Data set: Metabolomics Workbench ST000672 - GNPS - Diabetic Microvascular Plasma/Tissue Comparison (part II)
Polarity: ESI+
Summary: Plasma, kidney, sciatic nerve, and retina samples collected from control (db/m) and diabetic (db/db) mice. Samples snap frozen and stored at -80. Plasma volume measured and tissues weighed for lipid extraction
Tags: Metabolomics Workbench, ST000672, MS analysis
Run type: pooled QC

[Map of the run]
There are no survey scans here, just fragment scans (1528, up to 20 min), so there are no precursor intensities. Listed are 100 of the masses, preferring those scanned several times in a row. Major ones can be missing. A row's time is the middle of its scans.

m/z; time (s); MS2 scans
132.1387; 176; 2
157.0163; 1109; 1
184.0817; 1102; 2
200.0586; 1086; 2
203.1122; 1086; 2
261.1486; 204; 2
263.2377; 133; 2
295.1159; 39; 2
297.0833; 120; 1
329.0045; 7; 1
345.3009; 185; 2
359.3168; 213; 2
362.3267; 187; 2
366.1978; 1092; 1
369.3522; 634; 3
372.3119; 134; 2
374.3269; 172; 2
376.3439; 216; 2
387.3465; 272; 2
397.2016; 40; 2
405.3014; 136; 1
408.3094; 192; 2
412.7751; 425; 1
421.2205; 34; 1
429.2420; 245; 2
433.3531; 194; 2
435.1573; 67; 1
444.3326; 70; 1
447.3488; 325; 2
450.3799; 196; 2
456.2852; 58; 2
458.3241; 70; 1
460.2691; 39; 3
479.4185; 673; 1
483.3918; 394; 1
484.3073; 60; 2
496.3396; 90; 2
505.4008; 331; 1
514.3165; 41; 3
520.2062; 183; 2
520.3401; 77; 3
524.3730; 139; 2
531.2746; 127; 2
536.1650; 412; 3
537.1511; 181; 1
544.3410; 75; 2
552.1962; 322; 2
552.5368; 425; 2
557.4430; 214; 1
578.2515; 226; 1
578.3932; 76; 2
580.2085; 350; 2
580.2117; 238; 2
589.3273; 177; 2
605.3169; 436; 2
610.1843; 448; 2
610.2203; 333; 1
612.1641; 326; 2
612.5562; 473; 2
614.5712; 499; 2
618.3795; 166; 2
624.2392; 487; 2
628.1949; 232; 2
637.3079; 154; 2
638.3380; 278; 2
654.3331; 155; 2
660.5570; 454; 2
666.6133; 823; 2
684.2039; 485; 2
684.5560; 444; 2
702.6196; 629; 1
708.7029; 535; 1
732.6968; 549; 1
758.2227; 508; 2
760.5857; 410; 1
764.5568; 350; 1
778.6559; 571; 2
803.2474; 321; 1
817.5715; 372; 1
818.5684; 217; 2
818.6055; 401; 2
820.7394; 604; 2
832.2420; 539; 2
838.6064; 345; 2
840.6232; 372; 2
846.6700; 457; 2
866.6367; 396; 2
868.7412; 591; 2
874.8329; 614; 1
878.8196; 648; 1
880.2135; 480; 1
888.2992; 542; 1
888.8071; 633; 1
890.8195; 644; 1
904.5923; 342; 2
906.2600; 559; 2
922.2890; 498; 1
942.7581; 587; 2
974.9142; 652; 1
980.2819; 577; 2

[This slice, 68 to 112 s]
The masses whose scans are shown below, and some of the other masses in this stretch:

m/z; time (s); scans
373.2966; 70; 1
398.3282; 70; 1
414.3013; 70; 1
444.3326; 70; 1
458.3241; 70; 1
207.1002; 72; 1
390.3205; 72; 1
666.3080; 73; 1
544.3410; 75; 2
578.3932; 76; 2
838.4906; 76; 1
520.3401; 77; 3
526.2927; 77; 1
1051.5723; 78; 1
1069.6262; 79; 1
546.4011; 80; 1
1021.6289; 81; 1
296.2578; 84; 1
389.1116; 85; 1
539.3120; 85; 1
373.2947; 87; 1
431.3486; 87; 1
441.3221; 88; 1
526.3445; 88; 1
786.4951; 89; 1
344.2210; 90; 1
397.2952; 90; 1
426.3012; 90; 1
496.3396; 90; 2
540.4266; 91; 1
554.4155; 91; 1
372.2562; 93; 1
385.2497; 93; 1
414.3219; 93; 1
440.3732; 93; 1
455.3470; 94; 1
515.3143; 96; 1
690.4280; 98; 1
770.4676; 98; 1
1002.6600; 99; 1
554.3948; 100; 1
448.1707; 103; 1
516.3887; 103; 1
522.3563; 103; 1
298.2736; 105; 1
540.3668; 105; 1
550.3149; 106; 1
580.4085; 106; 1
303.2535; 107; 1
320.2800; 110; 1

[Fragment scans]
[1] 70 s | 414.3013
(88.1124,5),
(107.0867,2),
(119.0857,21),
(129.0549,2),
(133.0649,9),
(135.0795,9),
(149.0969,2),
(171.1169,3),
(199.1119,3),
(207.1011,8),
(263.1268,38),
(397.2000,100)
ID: Peaks explained: 133.0649 C9H9O+, 119.0857 C9H11+, 88.1124 C5H14N+. Tentative composition C26H40NO3+. Much of the strong signal is not assigned to this ion.

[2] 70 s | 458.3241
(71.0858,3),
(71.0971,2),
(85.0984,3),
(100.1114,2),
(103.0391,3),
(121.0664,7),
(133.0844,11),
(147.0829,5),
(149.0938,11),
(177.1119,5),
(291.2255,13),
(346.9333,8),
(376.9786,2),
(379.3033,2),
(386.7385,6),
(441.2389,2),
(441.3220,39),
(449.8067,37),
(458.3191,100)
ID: Low-mass fragments fit 121.0664 C8H9O+, 103.0391 C4H7O3+, 71.0858 C5H11+.

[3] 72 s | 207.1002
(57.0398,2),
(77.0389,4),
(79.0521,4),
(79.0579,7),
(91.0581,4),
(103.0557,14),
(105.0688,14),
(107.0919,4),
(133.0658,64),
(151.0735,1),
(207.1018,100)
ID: Low-mass fragments fit 77.0389 C6H5+.

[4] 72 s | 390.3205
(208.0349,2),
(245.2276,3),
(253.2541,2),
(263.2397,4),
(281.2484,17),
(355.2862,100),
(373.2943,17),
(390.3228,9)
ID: Mass differences fit NH3 to 373.2943. C21H44NO5+; most likely C21H40O5 as [M+NH4]+. No structure assigned. Estimated probability 0.98.

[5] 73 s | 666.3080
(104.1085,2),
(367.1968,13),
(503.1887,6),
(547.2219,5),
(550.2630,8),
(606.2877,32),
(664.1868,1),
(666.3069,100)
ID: Mass differences fit C2H4O2 to 606.2877. Low-mass fragments fit 104.1085 C5H14NO+. Formula candidates: C40H44NO8+, score 0.15.

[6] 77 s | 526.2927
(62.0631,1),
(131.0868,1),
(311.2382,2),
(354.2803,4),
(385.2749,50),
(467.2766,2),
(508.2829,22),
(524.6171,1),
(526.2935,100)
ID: Lipid: LPE 22:6 (C27H44NO7P, [M+H]+).

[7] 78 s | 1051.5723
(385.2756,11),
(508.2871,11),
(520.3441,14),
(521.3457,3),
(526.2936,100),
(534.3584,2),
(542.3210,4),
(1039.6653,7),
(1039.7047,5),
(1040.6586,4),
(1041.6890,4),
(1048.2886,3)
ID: Elutes with scan 6, and together they fit one molecule, C27H44NO7P, as [M+H]+ there and [2M+H]+ here. So this ion is probably C54H89N2O14P2+.

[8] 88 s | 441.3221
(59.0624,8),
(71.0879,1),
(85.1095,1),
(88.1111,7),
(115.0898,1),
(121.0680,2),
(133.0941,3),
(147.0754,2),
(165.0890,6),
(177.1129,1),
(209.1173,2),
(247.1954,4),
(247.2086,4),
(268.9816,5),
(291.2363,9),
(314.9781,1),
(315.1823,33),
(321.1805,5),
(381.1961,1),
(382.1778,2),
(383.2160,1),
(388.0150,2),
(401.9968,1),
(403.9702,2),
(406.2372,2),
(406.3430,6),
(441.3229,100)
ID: Tentative composition C25H45O6+. This ion alone may not settle the call.

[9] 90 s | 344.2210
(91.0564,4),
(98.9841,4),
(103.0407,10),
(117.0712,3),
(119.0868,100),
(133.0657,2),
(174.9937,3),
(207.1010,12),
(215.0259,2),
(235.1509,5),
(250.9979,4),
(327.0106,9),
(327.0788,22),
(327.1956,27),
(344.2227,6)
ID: Mass differences fit NH3 to 327.1956. Low-mass fragments fit 119.0868 C9H11+. Formula candidates: C19H31NNaO3+, score 0.11.

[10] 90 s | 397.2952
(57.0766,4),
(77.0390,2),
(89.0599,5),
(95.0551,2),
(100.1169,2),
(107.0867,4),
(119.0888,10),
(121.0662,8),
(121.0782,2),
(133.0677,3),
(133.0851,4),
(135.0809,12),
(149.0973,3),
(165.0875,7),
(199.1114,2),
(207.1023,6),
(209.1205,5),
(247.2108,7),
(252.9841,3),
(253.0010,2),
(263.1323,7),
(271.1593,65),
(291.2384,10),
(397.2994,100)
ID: Ion formula C23H41O5+; adduct and structure open. A better scan would help confirm this.

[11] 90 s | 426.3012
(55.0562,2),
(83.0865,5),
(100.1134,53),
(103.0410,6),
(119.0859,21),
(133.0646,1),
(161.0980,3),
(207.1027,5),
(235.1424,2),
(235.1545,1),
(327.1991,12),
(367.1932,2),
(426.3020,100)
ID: Tentative composition C27H40NO3+. Estimated probability 0.85.

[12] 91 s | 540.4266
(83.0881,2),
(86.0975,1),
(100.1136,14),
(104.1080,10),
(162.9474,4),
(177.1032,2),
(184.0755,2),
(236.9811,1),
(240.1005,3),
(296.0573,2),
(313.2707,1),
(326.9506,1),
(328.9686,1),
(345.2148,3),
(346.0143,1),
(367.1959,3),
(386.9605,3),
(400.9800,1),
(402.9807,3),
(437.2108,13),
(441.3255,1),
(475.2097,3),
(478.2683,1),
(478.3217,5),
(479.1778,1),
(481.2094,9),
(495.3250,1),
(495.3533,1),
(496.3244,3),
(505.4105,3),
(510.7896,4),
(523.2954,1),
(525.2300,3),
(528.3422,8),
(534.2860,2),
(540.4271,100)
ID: Low-mass fragments fit 104.1080 C5H14NO+, 100.1136 C6H14N+, 86.0975 C5H12N+.

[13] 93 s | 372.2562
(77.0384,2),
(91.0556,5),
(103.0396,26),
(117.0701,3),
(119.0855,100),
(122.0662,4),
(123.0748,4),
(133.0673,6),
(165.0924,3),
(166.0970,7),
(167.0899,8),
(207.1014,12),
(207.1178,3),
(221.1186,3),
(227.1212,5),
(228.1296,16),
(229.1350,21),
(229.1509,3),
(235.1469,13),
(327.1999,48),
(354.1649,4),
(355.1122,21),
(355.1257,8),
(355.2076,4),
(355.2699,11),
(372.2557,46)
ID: Mass differences fit C2H7N to 327.1999. Low-mass fragments fit 119.0855 C9H11+, 103.0396 C4H7O3+. Formula candidates: C20H38NO3S+, score 0.18.

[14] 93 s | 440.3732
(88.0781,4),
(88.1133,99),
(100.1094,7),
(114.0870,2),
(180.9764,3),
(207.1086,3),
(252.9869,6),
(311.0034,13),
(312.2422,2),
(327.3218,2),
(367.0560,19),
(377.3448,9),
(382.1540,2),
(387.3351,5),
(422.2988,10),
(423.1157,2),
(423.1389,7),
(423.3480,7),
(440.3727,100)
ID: Low-mass fragments fit 88.1133 C5H14N+. Formula candidates: C26H50NO4+, score 0.55.

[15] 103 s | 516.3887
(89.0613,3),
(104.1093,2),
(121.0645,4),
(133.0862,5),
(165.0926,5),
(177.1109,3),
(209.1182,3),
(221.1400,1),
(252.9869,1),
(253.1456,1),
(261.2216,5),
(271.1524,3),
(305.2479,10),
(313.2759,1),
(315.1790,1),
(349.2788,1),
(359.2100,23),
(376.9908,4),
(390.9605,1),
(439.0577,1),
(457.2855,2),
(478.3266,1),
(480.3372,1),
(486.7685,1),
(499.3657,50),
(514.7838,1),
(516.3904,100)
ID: C28H54NO7+; most likely C28H50O7 as [M+NH4]+. No structure assigned. Estimated probability 0.94.
Possible structures for C28H50O7 [M+NH4]+ (probability): 0.19 CCCCCCCCCCc1ccc(OCCOCCOCCOCCOCCOCCO)cc1 | 0.81 something else

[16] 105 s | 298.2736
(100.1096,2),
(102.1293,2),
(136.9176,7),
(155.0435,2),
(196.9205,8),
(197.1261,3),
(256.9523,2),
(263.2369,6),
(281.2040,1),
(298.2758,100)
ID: Mass differences fit H2O + NH3 to 263.2369. Tentative composition C18H36NO2+. A better scan would help confirm this.

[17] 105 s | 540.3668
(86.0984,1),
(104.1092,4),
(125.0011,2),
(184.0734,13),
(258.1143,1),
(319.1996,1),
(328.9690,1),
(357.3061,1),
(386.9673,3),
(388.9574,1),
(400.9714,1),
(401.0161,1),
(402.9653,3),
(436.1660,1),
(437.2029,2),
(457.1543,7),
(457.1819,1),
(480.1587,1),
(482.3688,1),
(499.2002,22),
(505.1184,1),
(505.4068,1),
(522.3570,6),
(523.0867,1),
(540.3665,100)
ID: Mass differences fit H2O to 522.3570. Tentative composition C26H55NO8P+. This ion alone may not settle the call.

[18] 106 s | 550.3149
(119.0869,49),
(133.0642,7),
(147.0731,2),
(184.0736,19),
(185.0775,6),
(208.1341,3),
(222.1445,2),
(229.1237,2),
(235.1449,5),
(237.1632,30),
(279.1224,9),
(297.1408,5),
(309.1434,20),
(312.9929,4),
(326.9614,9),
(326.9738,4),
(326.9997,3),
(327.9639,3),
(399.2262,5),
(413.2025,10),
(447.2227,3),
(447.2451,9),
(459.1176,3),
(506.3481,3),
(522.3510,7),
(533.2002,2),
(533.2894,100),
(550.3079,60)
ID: Mass differences fit NH3 to 533.2894. Low-mass fragments fit 119.0869 C9H11+.

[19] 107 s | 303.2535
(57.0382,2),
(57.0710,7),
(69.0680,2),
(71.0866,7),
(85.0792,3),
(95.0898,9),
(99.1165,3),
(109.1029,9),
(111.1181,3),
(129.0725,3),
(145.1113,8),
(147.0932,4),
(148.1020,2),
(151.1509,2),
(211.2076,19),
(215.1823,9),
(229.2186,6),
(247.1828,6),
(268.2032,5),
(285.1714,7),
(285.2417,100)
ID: Ion formula C17H35O4+; adduct and structure open. A better scan would help confirm this.

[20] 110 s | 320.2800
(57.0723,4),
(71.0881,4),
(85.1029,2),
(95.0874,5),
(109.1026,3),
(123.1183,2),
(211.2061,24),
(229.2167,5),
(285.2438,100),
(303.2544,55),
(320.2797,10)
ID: Mass differences fit NH3 to 303.2544, H2O + NH3 to 285.2438. Probably MG 14:0, C17H34O4, as [M+NH4]+. Estimated probability 0.76.

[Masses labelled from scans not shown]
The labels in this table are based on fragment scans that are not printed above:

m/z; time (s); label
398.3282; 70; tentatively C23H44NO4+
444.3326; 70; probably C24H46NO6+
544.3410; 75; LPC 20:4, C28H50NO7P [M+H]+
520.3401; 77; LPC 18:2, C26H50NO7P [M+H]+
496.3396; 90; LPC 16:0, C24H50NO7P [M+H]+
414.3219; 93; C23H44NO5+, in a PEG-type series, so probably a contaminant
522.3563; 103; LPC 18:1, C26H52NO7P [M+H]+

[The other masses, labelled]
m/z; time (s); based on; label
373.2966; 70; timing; probably [M+H]+ of the molecule that gives 390.3205 (C21H40O5)
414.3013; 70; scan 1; tentatively C26H40NO3+ (the spectrum may be mixed)
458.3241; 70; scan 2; unknown
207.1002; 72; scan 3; unknown
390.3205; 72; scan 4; probably C21H40O5 [M+NH4]+
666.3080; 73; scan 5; unknown
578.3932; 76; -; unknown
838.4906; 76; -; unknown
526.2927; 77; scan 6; LPE 22:6, C27H44NO7P [M+H]+
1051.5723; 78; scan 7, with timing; probably [2M+H]+ of the molecule that gives 526.2927 (LPE 22:6)
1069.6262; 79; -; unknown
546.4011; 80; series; probably a PEG-type polymer or detergent, one of a series 44.026 Da apart in neutral mass
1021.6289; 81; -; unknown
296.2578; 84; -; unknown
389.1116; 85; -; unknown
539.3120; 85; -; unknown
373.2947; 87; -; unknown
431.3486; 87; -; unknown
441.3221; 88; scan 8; tentatively C25H45O6+
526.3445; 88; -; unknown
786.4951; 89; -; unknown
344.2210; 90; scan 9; unknown
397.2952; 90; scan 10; probably C23H41O5+
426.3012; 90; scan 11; tentatively C27H40NO3+
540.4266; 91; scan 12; unknown
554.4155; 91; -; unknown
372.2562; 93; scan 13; unknown
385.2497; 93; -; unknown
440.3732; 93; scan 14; unknown
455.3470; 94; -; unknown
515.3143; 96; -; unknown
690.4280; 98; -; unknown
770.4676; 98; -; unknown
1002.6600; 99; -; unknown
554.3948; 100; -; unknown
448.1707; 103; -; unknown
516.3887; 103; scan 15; probably C28H50O7 [M+NH4]+
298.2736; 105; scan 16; tentatively C18H36NO2+
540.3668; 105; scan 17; tentatively C26H55NO8P+
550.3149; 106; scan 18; unknown
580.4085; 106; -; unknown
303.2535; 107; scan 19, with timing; probably [M+H]+ of the molecule that gives 320.2800 (likely MG 14:0)
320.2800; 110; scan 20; likely MG 14:0, C17H34O4 [M+NH4]+

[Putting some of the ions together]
- At 72 s, 2 masses probably come from one molecule, C21H40O5: 390.3205 [M+NH4]+ and 373.2966 [M+H]+.
- At 77 s, 2 masses probably come from one molecule, LPE 22:6 (C27H44NO7P): 526.2927 [M+H]+ and 1051.5723 [2M+H]+.
- At 110 s, 2 masses probably come from one molecule, likely MG 14:0 (C17H34O4): 320.2800 [M+NH4]+ and 303.2535 [M+H]+.